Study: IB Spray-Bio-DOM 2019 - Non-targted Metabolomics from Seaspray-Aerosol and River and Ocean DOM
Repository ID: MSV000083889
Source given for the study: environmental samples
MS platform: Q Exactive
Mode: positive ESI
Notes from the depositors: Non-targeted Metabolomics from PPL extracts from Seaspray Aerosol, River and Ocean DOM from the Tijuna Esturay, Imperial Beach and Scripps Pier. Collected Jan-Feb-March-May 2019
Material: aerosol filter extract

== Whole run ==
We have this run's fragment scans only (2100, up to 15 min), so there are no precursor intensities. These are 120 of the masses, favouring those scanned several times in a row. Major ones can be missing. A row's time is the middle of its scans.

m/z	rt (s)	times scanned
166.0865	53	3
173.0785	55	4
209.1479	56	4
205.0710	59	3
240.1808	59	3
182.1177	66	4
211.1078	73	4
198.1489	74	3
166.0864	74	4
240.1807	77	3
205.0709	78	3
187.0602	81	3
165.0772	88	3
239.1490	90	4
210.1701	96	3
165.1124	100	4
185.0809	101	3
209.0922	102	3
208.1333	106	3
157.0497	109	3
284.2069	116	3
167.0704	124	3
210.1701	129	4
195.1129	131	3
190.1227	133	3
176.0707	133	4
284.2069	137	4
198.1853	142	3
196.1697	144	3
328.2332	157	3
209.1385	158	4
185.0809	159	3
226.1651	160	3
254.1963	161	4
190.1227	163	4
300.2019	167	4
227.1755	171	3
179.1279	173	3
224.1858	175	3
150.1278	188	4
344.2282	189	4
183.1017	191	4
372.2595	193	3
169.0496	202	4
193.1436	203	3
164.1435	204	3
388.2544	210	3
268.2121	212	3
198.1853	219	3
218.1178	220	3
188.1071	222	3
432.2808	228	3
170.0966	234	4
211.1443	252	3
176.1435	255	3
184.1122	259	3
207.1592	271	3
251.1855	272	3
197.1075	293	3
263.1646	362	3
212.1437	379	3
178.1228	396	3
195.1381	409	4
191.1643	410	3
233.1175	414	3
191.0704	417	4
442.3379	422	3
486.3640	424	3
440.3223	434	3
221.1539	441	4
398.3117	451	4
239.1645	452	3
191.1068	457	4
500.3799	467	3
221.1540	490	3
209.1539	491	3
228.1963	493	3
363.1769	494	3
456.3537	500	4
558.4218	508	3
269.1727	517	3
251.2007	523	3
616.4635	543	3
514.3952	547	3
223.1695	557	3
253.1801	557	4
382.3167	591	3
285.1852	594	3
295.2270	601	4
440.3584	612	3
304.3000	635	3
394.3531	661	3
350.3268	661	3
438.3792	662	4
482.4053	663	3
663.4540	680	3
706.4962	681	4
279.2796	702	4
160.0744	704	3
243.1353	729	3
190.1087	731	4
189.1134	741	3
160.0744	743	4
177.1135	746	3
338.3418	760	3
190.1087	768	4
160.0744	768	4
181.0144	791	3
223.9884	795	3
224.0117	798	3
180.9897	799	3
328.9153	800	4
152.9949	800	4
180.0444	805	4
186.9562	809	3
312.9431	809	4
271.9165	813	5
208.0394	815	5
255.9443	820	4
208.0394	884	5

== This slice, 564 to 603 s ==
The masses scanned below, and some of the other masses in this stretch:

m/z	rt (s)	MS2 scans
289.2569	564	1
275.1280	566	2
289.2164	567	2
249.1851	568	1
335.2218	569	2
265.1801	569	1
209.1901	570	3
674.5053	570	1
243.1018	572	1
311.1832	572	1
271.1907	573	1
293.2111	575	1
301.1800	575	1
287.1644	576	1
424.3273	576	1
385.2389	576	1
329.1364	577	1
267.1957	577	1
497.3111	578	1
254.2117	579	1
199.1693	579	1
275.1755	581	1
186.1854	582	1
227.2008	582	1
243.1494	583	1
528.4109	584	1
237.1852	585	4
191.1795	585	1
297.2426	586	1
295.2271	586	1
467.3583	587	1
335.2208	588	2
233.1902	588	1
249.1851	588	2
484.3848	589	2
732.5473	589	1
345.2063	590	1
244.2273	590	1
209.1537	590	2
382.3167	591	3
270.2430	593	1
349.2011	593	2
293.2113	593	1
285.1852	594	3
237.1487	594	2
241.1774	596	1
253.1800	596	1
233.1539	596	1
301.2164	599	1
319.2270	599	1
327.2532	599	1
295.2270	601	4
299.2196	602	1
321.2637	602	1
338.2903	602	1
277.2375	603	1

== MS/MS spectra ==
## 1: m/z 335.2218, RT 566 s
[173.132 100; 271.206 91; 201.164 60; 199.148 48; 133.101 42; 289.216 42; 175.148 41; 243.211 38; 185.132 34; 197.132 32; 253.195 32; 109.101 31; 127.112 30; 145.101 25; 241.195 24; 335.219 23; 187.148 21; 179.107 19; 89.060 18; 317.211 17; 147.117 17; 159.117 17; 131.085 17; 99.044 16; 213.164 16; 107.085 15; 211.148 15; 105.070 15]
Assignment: Ion C20H31O4+, likely [M+H]+ of C20H30O4; structure open. Confidence 0.96.
Fragment ions: 335.219: C20H31O4+ (precursor); 317.211: C20H29O3+ (H2O lost); 289.216: C19H29O2+ (CH2O2 lost); 271.206: C19H27O+ (CH2O2 + H2O lost); 253.195: C19H25+; 243.211: C18H27+ (C2H4O4 lost); 241.195: C18H25+ (C2H6O4 lost); 213.164: C16H21+ (C4H10O4 lost); 201.164: C15H21+ (C5H10O4 lost); 199.148: C15H19+ (C5H12O4 lost); 187.148: C14H19+ (C6H12O4 lost); 185.132: C14H17+ (C6H14O4 lost); 179.107: C11H15O2+ (C9H16O2 lost); 175.148: C13H19+ (C7H12O4 lost); 173.132: C13H17+ (C7H14O4 lost); 159.117: C12H15+ (C8H16O4 lost); 147.117: C11H15+ (C9H16O4 lost); 145.101: C11H13+ (C9H18O4 lost); 133.101: C10H13+; 131.085: C10H11+; 127.112: C8H15O+; 109.101: C8H13+; 107.085: C8H11+; 105.070: C8H9+; 99.044: C5H7O2+

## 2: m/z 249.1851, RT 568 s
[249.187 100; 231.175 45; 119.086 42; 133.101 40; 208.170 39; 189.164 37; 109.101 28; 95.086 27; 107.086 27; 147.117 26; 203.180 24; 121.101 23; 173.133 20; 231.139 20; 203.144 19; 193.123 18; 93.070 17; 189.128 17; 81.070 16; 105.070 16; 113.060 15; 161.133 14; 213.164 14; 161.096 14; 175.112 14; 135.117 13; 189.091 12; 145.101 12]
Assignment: The ion is C16H25O2+. Confidence 1.00.
Fragment ions: 249.187: C16H25O2+ (precursor); 231.175: C16H23O+ (H2O lost); 213.164: C16H21+ (2 H2O lost); 203.180: C15H23+ (CH2O2 lost); 203.144: C14H19O+ (C2H6O lost); 193.123: C12H17O2+ (C4H8 lost); 189.164: C14H21+ (C2H4O2 lost); 189.128: C13H17O+ (C3H8O lost); 175.112: C12H15O+ (C4H10O lost); 173.133: C13H17+ (C3H8O2 lost); 161.133: C12H17+ (C4H8O2 lost); 161.096: C11H13O+ (C5H12O lost); 147.117: C11H15+ (C5H10O2 lost); 145.101: C11H13+ (C5H12O2 lost); 135.117: C10H15+ (C6H10O2 lost); 133.101: C10H13+ (C6H12O2 lost); 119.086: C9H11+ (C7H14O2 lost); 113.060: C6H9O2+ (C10H16 lost); 109.101: C8H13+ (C8H12O2 lost); 107.086: C8H11+ (C8H14O2 lost); 105.070: C8H9+ (C8H16O2 lost); 95.086: C7H11+ (C9H14O2 lost); 93.070: C7H9+ (C9H16O2 lost); 81.070: C6H9+ (C10H16O2 lost)

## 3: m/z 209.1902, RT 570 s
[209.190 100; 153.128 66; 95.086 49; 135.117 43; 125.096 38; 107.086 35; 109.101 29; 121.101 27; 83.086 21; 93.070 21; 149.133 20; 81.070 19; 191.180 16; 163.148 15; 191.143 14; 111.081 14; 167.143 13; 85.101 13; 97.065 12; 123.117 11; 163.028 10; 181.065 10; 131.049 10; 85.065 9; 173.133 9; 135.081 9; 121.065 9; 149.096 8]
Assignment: The ion is C14H25O+. Confidence 1.00.
Fragment ions: 209.190: C14H25O+ (precursor); 191.180: C14H23+ (H2O lost); 167.143: C11H19O+ (C3H6 lost); 163.148: C12H19+ (C2H6O lost); 153.128: C10H17O+ (C4H8 lost); 149.133: C11H17+ (C3H8O lost); 135.117: C10H15+ (C4H10O lost); 125.096: C8H13O+ (C6H12 lost); 123.117: C9H15+ (C5H10O lost); 111.081: C7H11O+ (C7H14 lost); 109.101: C8H13+ (C6H12O lost); 107.086: C8H11+ (C6H14O lost); 97.065: C6H9O+ (C8H16 lost); 95.086: C7H11+ (C7H14O lost); 93.070: C7H9+ (C7H16O lost); 85.101: C6H13+ (C8H12O lost); 85.065: C5H9O+ (C9H16 lost); 83.086: C6H11+ (C8H14O lost); 81.070: C6H9+ (C8H16O lost)

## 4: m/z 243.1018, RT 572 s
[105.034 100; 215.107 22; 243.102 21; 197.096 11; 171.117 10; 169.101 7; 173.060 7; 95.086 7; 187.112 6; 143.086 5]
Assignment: The ion is C15H15O3+. Confidence 1.00.
Fragment ions: 243.102: C15H15O3+ (precursor); 215.107: C14H15O2+ (CO lost); 197.096: C14H13O+ (CH2O2 lost); 187.112: C13H15O+ (C2O2 lost); 173.060: C11H9O2+ (C4H6O lost); 171.117: C13H15+ (C2O3 lost); 169.101: C13H13+ (C2H2O3 lost); 143.086: C11H11+ (C4H4O3 lost); 105.034: C7H5O+ (C8H10O2 lost); 95.086: C7H11+ (C8H4O3 lost)

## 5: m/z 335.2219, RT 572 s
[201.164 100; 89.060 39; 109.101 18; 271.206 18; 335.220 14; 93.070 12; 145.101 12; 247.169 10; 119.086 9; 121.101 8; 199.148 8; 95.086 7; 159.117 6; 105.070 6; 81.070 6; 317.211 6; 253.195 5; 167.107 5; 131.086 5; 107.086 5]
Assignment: Ion C20H31O4+, likely [M+H]+ of C20H30O4; structure open. Confidence 0.96.
Candidates for C20H30O4 [M+H]+, with the chance of each: CC(C)C1(O)C=C2C(=O)CC3C(C)(C(=O)O)CCCC3(C)C2CC1: 8%; CC1(C(=O)O)CCCC2(C)C3CC4OC(C)(C)C4(O)C=C3CCC12: 4%; none of these: 88%
Fragment ions: 335.220: C20H31O4+ (precursor); 317.211: C20H29O3+ (H2O lost); 271.206: C19H27O+ (CH2O2 + H2O lost); 253.195: C19H25+; 247.169: C16H23O2+ (C4H8O2 lost); 201.164: C15H21+ (C5H10O4 lost); 199.148: C15H19+ (C5H12O4 lost); 167.107: C10H15O2+ (C10H16O2 lost); 159.117: C12H15+ (C8H16O4 lost); 145.101: C11H13+ (C9H18O4 lost); 131.086: C10H11+; 119.086: C9H11+; 109.101: C8H13+; 107.086: C8H11+; 105.070: C8H9+; 95.086: C7H11+; 93.070: C7H9+; 81.070: C6H9+

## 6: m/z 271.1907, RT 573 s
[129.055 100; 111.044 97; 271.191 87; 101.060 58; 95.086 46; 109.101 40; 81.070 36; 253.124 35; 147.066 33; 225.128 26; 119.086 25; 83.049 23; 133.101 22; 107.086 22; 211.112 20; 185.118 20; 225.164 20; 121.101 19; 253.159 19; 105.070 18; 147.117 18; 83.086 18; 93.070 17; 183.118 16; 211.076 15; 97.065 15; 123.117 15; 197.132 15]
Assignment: The ion is C15H27O4+. Confidence 0.98.
Fragment ions: 271.191: C15H27O4+ (precursor); 185.118: C10H17O3+ (C5H10O lost); 183.118: C14H15+; 147.117: C11H15+; 147.066: C6H11O4+ (C9H16 lost); 133.101: C10H13+; 129.055: C6H9O3+ (C9H18O lost); 123.117: C9H15+ (C6H12O4 lost); 119.086: C9H11+; 111.044: C6H7O2+ (C9H20O2 lost); 109.101: C8H13+ (C7H14O4 lost); 107.086: C8H11+ (C7H16O4 lost); 105.070: C8H9+; 101.060: C5H9O2+ (C10H18O2 lost); 97.065: C6H9O+ (C9H18O3 lost); 95.086: C7H11+ (C8H16O4 lost); 93.070: C7H9+ (C8H18O4 lost); 83.086: C6H11+ (C9H16O4 lost); 83.049: C5H7O+ (C10H20O3 lost); 81.070: C6H9+ (C9H18O4 lost)

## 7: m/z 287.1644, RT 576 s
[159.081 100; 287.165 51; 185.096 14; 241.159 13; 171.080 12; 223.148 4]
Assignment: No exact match. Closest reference: 1,4a-dimethyl-9-oxo-7-propan-2-yl-3,4,10,10a-tetrahydro-2H-phenanthrene-1-carboxylic acid, CC(C)c1ccc2c(c1)C(=O)CC1C(C)(C(=O)O)CCCC21C ([M+H]+ 315.1955), shifted by -28.0313 (-C2H4). Formula C18H22O3, [M+H]+. The link is tentative.
Fragment ions: 287.165: C18H23O3+ (precursor); 241.159: C17H21O+ (CH2O2 lost); 223.148: C17H19+ (CH2O2 + H2O lost); 185.096: C13H13O+ (C5H10O2 lost); 171.080: C12H11O+ (C6H12O2 lost); 159.081: C11H11O+ (C7H12O2 lost)

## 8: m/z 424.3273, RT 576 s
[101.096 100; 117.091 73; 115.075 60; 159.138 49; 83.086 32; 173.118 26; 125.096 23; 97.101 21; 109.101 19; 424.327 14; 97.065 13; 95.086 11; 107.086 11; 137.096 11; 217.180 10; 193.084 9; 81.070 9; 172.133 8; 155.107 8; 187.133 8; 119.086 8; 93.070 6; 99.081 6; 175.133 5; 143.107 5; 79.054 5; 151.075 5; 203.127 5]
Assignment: Ion C21H46NO7+, likely [M+NH4]+ of C21H42O7; structure open. Confidence 0.92.
Fragment ions: 424.327: C21H46NO7+ (precursor); 217.180: C12H25O3+; 203.127: C10H19O4+; 187.133: C10H19O3+; 175.133: C9H19O3+; 173.118: C9H17O3+; 172.133: C9H18NO2+; 159.138: C9H19O2+; 155.107: C9H15O2+; 151.075: C9H11O2+; 143.107: C8H15O2+; 137.096: C9H13O+; 125.096: C8H13O+; 119.086: C9H11+; 117.091: C6H13O2+; 115.075: C6H11O2+; 109.101: C8H13+; 107.086: C8H11+; 101.096: C6H13O+; 99.081: C6H11O+; 97.101: C7H13+; 97.065: C6H9O+; 95.086: C7H11+; 93.070: C7H9+; 83.086: C6H11+; 81.070: C6H9+; 79.054: C6H7+

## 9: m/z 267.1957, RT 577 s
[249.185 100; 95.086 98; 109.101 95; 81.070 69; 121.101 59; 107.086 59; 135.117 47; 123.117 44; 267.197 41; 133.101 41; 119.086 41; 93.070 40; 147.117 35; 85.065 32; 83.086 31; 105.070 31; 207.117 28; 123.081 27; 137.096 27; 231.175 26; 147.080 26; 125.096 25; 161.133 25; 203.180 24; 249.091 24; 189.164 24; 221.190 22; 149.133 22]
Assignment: The ion is C16H27O3+. Confidence 0.99.
Fragment ions: 267.197: C16H27O3+ (precursor); 249.185: C16H25O2+ (H2O lost); 231.175: C16H23O+ (2 H2O lost); 221.190: C15H25O+ (CH2O2 lost); 203.180: C15H23+ (CH2O2 + H2O lost); 189.164: C14H21+ (C2H6O3 lost); 161.133: C12H17+ (C4H10O3 lost); 149.133: C11H17+ (C5H10O3 lost); 147.117: C11H15+ (C5H12O3 lost); 137.096: C9H13O+ (C7H14O2 lost); 135.117: C10H15+ (C6H12O3 lost); 133.101: C10H13+ (C6H14O3 lost); 125.096: C8H13O+ (C8H14O2 lost); 123.117: C9H15+ (C7H12O3 lost); 123.081: C8H11O+ (C8H16O2 lost); 119.086: C9H11+ (C7H16O3 lost); 109.101: C8H13+ (C8H14O3 lost); 107.086: C8H11+ (C8H16O3 lost); 105.070: C8H9+ (C8H18O3 lost); 95.086: C7H11+ (C9H16O3 lost); 93.070: C7H9+ (C9H18O3 lost); 85.065: C5H9O+ (C11H18O2 lost); 83.086: C6H11+ (C10H16O3 lost); 81.070: C6H9+ (C10H18O3 lost)

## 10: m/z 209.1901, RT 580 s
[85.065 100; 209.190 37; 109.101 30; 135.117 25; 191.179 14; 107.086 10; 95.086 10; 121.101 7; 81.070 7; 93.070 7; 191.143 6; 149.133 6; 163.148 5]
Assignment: The ion is C14H25O+. Confidence 1.00.
Fragment ions: 209.190: C14H25O+ (precursor); 191.179: C14H23+ (H2O lost); 163.148: C12H19+ (C2H6O lost); 149.133: C11H17+ (C3H8O lost); 135.117: C10H15+ (C4H10O lost); 109.101: C8H13+ (C6H12O lost); 107.086: C8H11+ (C6H14O lost); 95.086: C7H11+ (C7H14O lost); 93.070: C7H9+ (C7H16O lost); 85.065: C5H9O+ (C9H16 lost); 81.070: C6H9+ (C8H16O lost)

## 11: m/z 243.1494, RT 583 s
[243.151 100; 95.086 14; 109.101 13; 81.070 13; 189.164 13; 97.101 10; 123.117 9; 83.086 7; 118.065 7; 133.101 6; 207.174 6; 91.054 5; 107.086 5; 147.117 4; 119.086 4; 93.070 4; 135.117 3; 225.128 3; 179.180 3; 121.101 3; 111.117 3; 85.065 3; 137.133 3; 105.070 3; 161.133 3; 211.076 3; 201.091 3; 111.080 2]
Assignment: Tentative composition C15H19N2O+. Confidence 0.57.
Fragment ions: 243.151: C15H19N2O+ (precursor); 161.133: C12H17+ (C3H2N2O lost); 147.117: C11H15+ (C4H4N2O lost); 135.117: C10H15+ (C5H4N2O lost); 133.101: C10H13+ (C5H6N2O lost); 123.117: C9H15+ (C6H4N2O lost); 119.086: C9H11+ (C6H8N2O lost); 118.065: C8H8N+ (C7H11NO lost); 111.117: C8H15+ (C7H4N2O lost); 111.080: C7H11O+ (C8H8N2 lost); 109.101: C8H13+ (C7H6N2O lost); 107.086: C8H11+ (C7H8N2O lost); 105.070: C8H9+ (C7H10N2O lost); 97.101: C7H13+ (C8H6N2O lost); 95.086: C7H11+ (C8H8N2O lost); 93.070: C7H9+ (C8H10N2O lost); 91.054: C7H7+ (C8H12N2O lost); 85.065: C5H9O+ (C10H10N2 lost); 83.086: C6H11+ (C9H8N2O lost); 81.070: C6H9+ (C9H10N2O lost)

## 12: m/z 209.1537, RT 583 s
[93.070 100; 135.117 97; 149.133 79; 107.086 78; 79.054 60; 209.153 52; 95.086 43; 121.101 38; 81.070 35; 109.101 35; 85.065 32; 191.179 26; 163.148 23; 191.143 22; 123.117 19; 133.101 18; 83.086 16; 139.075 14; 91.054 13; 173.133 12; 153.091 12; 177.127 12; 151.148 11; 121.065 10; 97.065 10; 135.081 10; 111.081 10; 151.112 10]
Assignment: The ion is C13H21O2+. Confidence 1.00.
Fragment ions: 209.153: C13H21O2+ (precursor); 191.143: C13H19O+ (H2O lost); 177.127: C12H17O+ (CH4O lost); 173.133: C13H17+ (2 H2O lost); 163.148: C12H19+ (CH2O2 lost); 153.091: C9H13O2+ (C4H8 lost); 151.148: C11H19+ (C2H2O2 lost); 151.112: C10H15O+ (C3H6O lost); 149.133: C11H17+ (C2H4O2 lost); 139.075: C8H11O2+ (C5H10 lost); 135.117: C10H15+ (C3H6O2 lost); 135.081: C9H11O+ (C4H10O lost); 133.101: C10H13+ (C3H8O2 lost); 123.117: C9H15+ (C4H6O2 lost); 121.065: C8H9O+ (C5H12O lost); 111.081: C7H11O+ (C6H10O lost); 109.101: C8H13+ (C5H8O2 lost); 107.086: C8H11+ (C5H10O2 lost); 97.065: C6H9O+ (C7H12O lost); 95.086: C7H11+ (C6H10O2 lost); 93.070: C7H9+ (C6H12O2 lost); 91.054: C7H7+ (C6H14O2 lost); 85.065: C5H9O+ (C8H12O lost); 83.086: C6H11+ (C7H10O2 lost); 81.070: C6H9+ (C7H12O2 lost); 79.054: C6H7+ (C7H14O2 lost)

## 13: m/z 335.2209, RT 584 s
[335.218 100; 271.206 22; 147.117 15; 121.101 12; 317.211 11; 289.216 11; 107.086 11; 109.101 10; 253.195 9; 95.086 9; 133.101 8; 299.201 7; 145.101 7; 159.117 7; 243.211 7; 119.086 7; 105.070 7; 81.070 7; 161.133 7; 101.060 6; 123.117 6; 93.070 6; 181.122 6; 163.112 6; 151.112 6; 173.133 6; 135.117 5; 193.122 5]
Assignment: Level 3: C20H30O4 | [M+H]+ | C=CC1(C)CC(O)C2(CCC3C(C)(C(=O)O)CCCC3(C)C2=O)C1 or isomer. Compound class: Organic oxygen compounds / Organooxygen compounds.
Fragment ions: 335.218: C20H31O4+ (precursor); 317.211: C20H29O3+ (H2O lost); 299.201: C20H27O2+ (2 H2O lost); 289.216: C19H29O2+ (CH2O2 lost); 271.206: C19H27O+ (CH2O2 + H2O lost); 253.195: C19H25+; 243.211: C18H27+ (C2H4O4 lost); 193.122: C12H17O2+ (C8H14O2 lost); 173.133: C13H17+ (C7H14O4 lost); 163.112: C11H15O+ (C9H16O3 lost); 161.133: C12H17+ (C8H14O4 lost); 159.117: C12H15+ (C8H16O4 lost); 151.112: C10H15O+ (C10H16O3 lost); 147.117: C11H15+ (C9H16O4 lost); 145.101: C11H13+ (C9H18O4 lost); 135.117: C10H15+; 133.101: C10H13+; 123.117: C9H15+; 119.086: C9H11+; 109.101: C8H13+; 107.086: C8H11+; 105.070: C8H9+

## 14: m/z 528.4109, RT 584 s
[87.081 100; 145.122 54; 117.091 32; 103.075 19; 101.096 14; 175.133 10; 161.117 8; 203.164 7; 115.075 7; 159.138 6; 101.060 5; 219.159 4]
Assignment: Tentatively CCOCC(C)OCC(C)OCC(C)OCC(C)OCC(C)OCC(C)OCC(C)OCC(C)O or a related isomer (C26H54O9, [M+NH4]+). Confidence 0.50. Class: Organooxygen compounds.
Candidates for C26H54O9 [M+NH4]+, with the chance of each: CCOCC(C)OCC(C)OCC(C)OCC(C)OCC(C)OCC(C)OCC(C)OCC(C)O: 34%; CCOC(C)COC(C)COC(C)COC(C)COC(C)COC(C)COC(C)COC(C)CO: 11%; CCC(C)C(O)OCCCOCCCOCCCOCCCOCCCOCCCOCCCO: 4%; none of these: 51%
Fragment ions: 219.159: C11H23O4+; 203.164: C11H23O3+; 175.133: C9H19O3+; 161.117: C8H17O3+; 159.138: C9H19O2+; 145.122: C8H17O2+; 117.091: C6H13O2+; 115.075: C6H11O2+; 103.075: C5H11O2+; 101.096: C6H13O+; 101.060: C5H9O2+; 87.081: C5H11O+

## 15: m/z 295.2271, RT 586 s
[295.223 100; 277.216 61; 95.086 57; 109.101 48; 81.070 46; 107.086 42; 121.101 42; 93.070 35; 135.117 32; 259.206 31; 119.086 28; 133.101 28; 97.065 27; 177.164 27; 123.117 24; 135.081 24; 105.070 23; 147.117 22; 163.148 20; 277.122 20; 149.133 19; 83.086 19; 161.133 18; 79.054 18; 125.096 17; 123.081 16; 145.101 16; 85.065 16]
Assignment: Level 3: C18H30O3 | [M+H]+ | FA 18:3;O or isomer.
Fragment ions: 277.216: C18H29O2+ (H2O lost); 259.206: C18H27O+ (2 H2O lost); 163.148: C12H19+ (C6H12O3 lost); 161.133: C12H17+ (C6H14O3 lost); 149.133: C11H17+ (C7H14O3 lost); 147.117: C11H15+ (C7H16O3 lost); 145.101: C11H13+; 135.117: C10H15+ (C8H16O3 lost); 133.101: C10H13+ (C8H18O3 lost); 123.117: C9H15+ (C9H16O3 lost); 119.086: C9H11+ (C9H20O3 lost); 109.101: C8H13+ (C10H18O3 lost); 107.086: C8H11+ (C10H20O3 lost); 105.070: C8H9+ (C10H22O3 lost); 97.065: C6H9O+ (C12H22O2 lost); 95.086: C7H11+; 93.070: C7H9+; 83.086: C6H11+; 81.070: C6H9+; 79.054: C6H7+

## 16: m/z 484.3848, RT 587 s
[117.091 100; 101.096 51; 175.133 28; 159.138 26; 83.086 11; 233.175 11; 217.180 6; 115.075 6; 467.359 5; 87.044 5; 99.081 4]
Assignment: Ion C24H54NO8+, likely [M+NH4]+ of C24H50O8; structure open. Confidence 0.98. Class: Organooxygen compounds.
Candidates for C24H50O8 [M+NH4]+, with the chance of each: CCCOC(C)COC(C)COC(C)COC(C)COC(C)COC(C)COC(C)CO: 20%; CC(O)COC(C)COC(C)COC(C)COC(C)COC(C)COC(C)COC(C)C (in silico): 14%; none of these: 66%
Fragment ions: 467.359: C24H51O8+ (NH3 lost); 233.175: C12H25O4+; 217.180: C12H25O3+; 175.133: C9H19O3+; 159.138: C9H19O2+; 117.091: C6H13O2+; 115.075: C6H11O2+; 101.096: C6H13O+; 99.081: C6H11O+; 87.044: C4H7O2+; 83.086: C6H11+

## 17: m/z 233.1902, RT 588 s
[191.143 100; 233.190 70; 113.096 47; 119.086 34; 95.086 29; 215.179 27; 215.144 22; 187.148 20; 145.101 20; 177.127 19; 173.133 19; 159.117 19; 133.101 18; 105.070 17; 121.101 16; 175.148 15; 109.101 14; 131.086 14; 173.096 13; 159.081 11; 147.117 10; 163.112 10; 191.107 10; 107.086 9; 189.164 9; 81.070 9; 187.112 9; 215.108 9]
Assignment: The ion is C16H25O+. Confidence 1.00.
Fragment ions: 233.190: C16H25O+ (precursor); 215.179: C16H23+ (H2O lost); 191.143: C13H19O+ (C3H6 lost); 189.164: C14H21+ (C2H4O lost); 187.148: C14H19+ (C2H6O lost); 177.127: C12H17O+ (C4H8 lost); 175.148: C13H19+ (C3H6O lost); 173.133: C13H17+ (C3H8O lost); 163.112: C11H15O+ (C5H10 lost); 159.117: C12H15+ (C4H10O lost); 147.117: C11H15+ (C5H10O lost); 145.101: C11H13+ (C5H12O lost); 133.101: C10H13+ (C6H12O lost); 131.086: C10H11+ (C6H14O lost); 119.086: C9H11+ (C7H14O lost); 113.096: C7H13O+ (C9H12 lost); 109.101: C8H13+ (C8H12O lost); 107.086: C8H11+ (C8H14O lost); 105.070: C8H9+ (C8H16O lost); 95.086: C7H11+ (C9H14O lost); 81.070: C6H9+ (C10H16O lost)

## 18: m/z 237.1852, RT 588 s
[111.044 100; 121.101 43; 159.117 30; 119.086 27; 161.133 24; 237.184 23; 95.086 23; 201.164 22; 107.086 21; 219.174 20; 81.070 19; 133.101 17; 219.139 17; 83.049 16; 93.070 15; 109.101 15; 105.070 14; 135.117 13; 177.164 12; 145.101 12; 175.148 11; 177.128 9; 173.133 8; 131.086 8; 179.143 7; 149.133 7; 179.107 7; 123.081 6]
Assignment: The ion is C15H25O2+. Confidence 1.00.
Fragment ions: 237.184: C15H25O2+ (precursor); 219.174: C15H23O+ (H2O lost); 201.164: C15H21+ (2 H2O lost); 179.143: C12H19O+ (C3H6O lost); 179.107: C11H15O2+ (C4H10 lost); 177.164: C13H21+ (C2H4O2 lost); 177.128: C12H17O+ (C3H8O lost); 175.148: C13H19+ (C2H6O2 lost); 173.133: C13H17+; 161.133: C12H17+ (C3H8O2 lost); 159.117: C12H15+; 149.133: C11H17+ (C4H8O2 lost); 135.117: C10H15+ (C5H10O2 lost); 133.101: C10H13+ (C5H12O2 lost); 123.081: C8H11O+ (C7H14O lost); 119.086: C9H11+ (C6H14O2 lost); 111.044: C6H7O2+ (C9H18 lost); 109.101: C8H13+ (C7H12O2 lost); 107.086: C8H11+ (C7H14O2 lost); 105.070: C8H9+ (C7H16O2 lost); 95.086: C7H11+ (C8H14O2 lost); 93.070: C7H9+ (C8H16O2 lost); 83.049: C5H7O+ (C10H18O lost); 81.070: C6H9+ (C9H16O2 lost)

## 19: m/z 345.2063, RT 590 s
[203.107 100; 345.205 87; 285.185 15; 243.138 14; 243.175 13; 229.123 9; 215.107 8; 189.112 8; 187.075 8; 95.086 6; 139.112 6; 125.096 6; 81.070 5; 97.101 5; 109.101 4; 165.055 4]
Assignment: Ion C21H29O4+, likely [M+H]+ of C21H28O4; structure open. Confidence 0.95. Class: Prenol lipids.
Fragment ions: 345.205: C21H29O4+ (precursor); 285.185: C19H25O2+ (C2H4O2 lost); 243.175: C17H23O+ (C4H6O3 lost); 243.138: C16H19O2+ (C5H10O2 lost); 229.123: C15H17O2+ (C6H12O2 lost); 215.107: C14H15O2+ (C7H14O2 lost); 203.107: C13H15O2+ (C8H14O2 lost); 189.112: C9H17O4+ (C12H12 lost); 187.075: C12H11O2+ (C9H18O2 lost); 165.055: C9H9O3+ (C12H20O lost); 139.112: C9H15O+; 125.096: C8H13O+; 109.101: C8H13+; 97.101: C7H13+; 95.086: C7H11+; 81.070: C6H9+

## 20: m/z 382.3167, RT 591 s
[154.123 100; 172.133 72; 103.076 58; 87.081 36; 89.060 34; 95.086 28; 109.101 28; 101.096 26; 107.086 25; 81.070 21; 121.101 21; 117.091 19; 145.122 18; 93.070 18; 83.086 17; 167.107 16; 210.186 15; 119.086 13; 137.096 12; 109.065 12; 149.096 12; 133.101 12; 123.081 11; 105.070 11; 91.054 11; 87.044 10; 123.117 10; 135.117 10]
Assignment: The ion is C19H44NO6+. Confidence 0.92. Class: Organooxygen compounds. This scan alone may not settle the call.
Fragment ions: 210.186: C13H24NO+; 172.133: C9H18NO2+; 167.107: C10H15O2+; 154.123: C9H16NO+; 149.096: C10H13O+; 145.122: C8H17O2+; 137.096: C9H13O+; 135.117: C10H15+; 133.101: C10H13+; 123.117: C9H15+; 123.081: C8H11O+; 119.086: C9H11+; 117.091: C6H13O2+; 109.101: C8H13+; 109.065: C7H9O+; 107.086: C8H11+; 105.070: C8H9+; 103.076: C5H11O2+; 101.096: C6H13O+; 95.086: C7H11+; 93.070: C7H9+; 91.054: C7H7+; 89.060: C4H9O2+; 87.081: C5H11O+; 87.044: C4H7O2+; 83.086: C6H11+; 81.070: C6H9+

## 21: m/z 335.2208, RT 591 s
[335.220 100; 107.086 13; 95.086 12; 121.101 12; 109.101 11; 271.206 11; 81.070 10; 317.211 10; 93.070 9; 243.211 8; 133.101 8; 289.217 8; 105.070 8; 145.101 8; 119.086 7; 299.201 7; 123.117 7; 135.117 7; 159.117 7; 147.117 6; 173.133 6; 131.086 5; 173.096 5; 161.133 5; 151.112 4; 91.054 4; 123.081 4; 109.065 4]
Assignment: [M+H]+ of C20H30O4; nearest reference C=CC1(C)CC(O)C2(CCC3C(C)(C(=O)O)CCCC3(C)C2=O)C1, or a close isomer. (Organooxygen compounds).
Fragment ions: 335.220: C20H31O4+ (precursor); 317.211: C20H29O3+ (H2O lost); 299.201: C20H27O2+ (2 H2O lost); 289.217: C19H29O2+ (CH2O2 lost); 271.206: C19H27O+ (CH2O2 + H2O lost); 243.211: C18H27+ (C2H4O4 lost); 173.133: C13H17+ (C7H14O4 lost); 161.133: C12H17+ (C8H14O4 lost); 159.117: C12H15+ (C8H16O4 lost); 151.112: C10H15O+ (C10H16O3 lost); 147.117: C11H15+ (C9H16O4 lost); 145.101: C11H13+ (C9H18O4 lost); 135.117: C10H15+; 133.101: C10H13+; 131.086: C10H11+; 123.117: C9H15+; 123.081: C8H11O+; 119.086: C9H11+; 109.101: C8H13+; 107.086: C8H11+; 105.070: C8H9+

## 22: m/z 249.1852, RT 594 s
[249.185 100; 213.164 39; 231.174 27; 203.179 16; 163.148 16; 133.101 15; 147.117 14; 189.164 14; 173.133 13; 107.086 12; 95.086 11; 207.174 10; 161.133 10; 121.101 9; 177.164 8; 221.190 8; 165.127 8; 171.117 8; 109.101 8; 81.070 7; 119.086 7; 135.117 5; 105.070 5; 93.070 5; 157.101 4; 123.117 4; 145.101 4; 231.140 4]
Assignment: The ion is C16H25O2+. Confidence 1.00.
Fragment ions: 249.185: C16H25O2+ (precursor); 231.174: C16H23O+ (H2O lost); 221.190: C15H25O+ (CO lost); 213.164: C16H21+ (2 H2O lost); 207.174: C14H23O+ (C2H2O lost); 203.179: C15H23+ (CH2O2 lost); 189.164: C14H21+ (C2H4O2 lost); 177.164: C13H21+ (C3H4O2 lost); 173.133: C13H17+ (C3H8O2 lost); 171.117: C13H15+; 165.127: C11H17O+ (C5H8O lost); 163.148: C12H19+ (C4H6O2 lost); 161.133: C12H17+ (C4H8O2 lost); 147.117: C11H15+ (C5H10O2 lost); 145.101: C11H13+ (C5H12O2 lost); 135.117: C10H15+ (C6H10O2 lost); 133.101: C10H13+ (C6H12O2 lost); 123.117: C9H15+ (C7H10O2 lost); 119.086: C9H11+ (C7H14O2 lost); 109.101: C8H13+ (C8H12O2 lost); 107.086: C8H11+ (C8H14O2 lost); 105.070: C8H9+ (C8H16O2 lost); 95.086: C7H11+ (C9H14O2 lost); 93.070: C7H9+ (C9H16O2 lost); 81.070: C6H9+ (C10H16O2 lost)

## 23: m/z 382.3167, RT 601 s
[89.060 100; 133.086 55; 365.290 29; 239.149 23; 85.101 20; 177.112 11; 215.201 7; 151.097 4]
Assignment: Ion C19H44NO6+, likely [M+NH4]+ of C19H40O6; structure open. Confidence 1.00. Class: Organooxygen compounds.
Fragment ions: 365.290: C19H41O6+ (NH3 lost); 239.149: C10H23O6+ (C9H21N lost); 177.112: C8H17O4+; 151.097: C6H15O4+; 133.086: C6H13O3+; 89.060: C4H9O2+; 85.101: C6H13+

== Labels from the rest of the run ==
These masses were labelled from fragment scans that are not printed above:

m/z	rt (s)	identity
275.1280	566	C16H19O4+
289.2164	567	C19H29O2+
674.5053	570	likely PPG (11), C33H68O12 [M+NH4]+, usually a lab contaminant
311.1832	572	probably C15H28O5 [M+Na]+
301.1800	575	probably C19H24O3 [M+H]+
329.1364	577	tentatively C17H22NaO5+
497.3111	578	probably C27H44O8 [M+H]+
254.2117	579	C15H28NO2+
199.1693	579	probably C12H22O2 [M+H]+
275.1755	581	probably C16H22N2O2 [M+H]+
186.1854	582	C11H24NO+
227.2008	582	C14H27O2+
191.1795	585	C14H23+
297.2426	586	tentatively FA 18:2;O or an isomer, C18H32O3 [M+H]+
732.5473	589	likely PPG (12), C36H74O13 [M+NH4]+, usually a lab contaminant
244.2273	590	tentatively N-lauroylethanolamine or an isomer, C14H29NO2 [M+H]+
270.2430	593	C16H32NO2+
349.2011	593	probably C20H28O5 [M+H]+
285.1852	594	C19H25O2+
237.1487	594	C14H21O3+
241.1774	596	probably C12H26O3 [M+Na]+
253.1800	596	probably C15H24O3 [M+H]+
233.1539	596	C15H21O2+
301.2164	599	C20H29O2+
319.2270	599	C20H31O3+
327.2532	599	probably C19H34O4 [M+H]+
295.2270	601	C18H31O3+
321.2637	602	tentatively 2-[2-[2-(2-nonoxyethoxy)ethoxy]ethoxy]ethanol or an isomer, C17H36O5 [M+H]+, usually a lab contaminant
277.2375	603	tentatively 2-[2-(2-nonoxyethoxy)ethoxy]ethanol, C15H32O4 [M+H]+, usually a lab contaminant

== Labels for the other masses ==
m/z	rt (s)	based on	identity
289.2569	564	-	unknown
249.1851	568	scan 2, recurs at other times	C16H25O2+ (perhaps background, or a peak's tail)
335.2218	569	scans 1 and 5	probably C20H30O4 [M+H]+
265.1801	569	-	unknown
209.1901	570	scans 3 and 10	C14H25O+
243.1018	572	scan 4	C15H15O3+
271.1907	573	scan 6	C15H27O4+
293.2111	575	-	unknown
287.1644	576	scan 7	probably C18H22O3 [M+H]+
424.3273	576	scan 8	probably C21H42O7 [M+NH4]+
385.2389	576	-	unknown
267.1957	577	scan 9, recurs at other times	C16H27O3+ (perhaps background, or a peak's tail)
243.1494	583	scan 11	tentatively C15H19N2O+
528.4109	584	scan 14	tentatively CCOCC(C)OCC(C)OCC(C)OCC(C)OCC(C)OCC(C)OCC(C)OCC(C)O or an isomer, C26H54O9 [M+NH4]+, usually a lab contaminant
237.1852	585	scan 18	C15H25O2+
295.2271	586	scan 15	tentatively FA 18:3;O or an isomer, C18H30O3 [M+H]+
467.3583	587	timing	probably [M+H]+ of the molecule that gives 484.3848 (C24H50O8), in a PEG-type series, so probably a contaminant
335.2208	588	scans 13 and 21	tentatively C=CC1(C)CC(O)C2(CCC3C(C)(C(=O)O)CCCC3(C)C2=O)C1 or an isomer, C20H30O4 [M+H]+
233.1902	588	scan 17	C16H25O+
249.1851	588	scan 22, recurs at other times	C16H25O2+ (perhaps background, or a peak's tail)
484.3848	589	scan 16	probably C24H50O8 [M+NH4]+, in a PEG-type series, so probably a contaminant
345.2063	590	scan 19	probably C21H28O4 [M+H]+
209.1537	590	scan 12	C13H21O2+
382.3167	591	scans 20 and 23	probably C19H40O6 [M+NH4]+
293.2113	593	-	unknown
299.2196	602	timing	probably [M+Na]+ of the molecule that gives 277.2375 (tentatively 2-[2-(2-nonoxyethoxy)ethoxy]ethanol), usually a lab contaminant
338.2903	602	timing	probably [M+NH4]+ of the molecule that gives 321.2637 (C17H36O5), usually a lab contaminant

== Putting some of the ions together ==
- At 589 s, 2 masses probably come from one molecule, C24H50O8, in a PEG-type series, so probably a contaminant: 484.3848 [M+NH4]+ and 467.3583 [M+H]+.
- At 602 s, 2 masses probably come from one molecule, tentatively 2-[2-[2-(2-nonoxyethoxy)ethoxy]ethoxy]ethanol or an isomer (C17H36O5), usually a lab contaminant: 321.2637 [M+H]+ and 338.2903 [M+NH4]+.
- At 603 s, 2 masses probably come from one molecule, tentatively 2-[2-(2-nonoxyethoxy)ethoxy]ethanol (C15H32O4), usually a lab contaminant: 277.2375 [M+H]+ and 299.2196 [M+Na]+.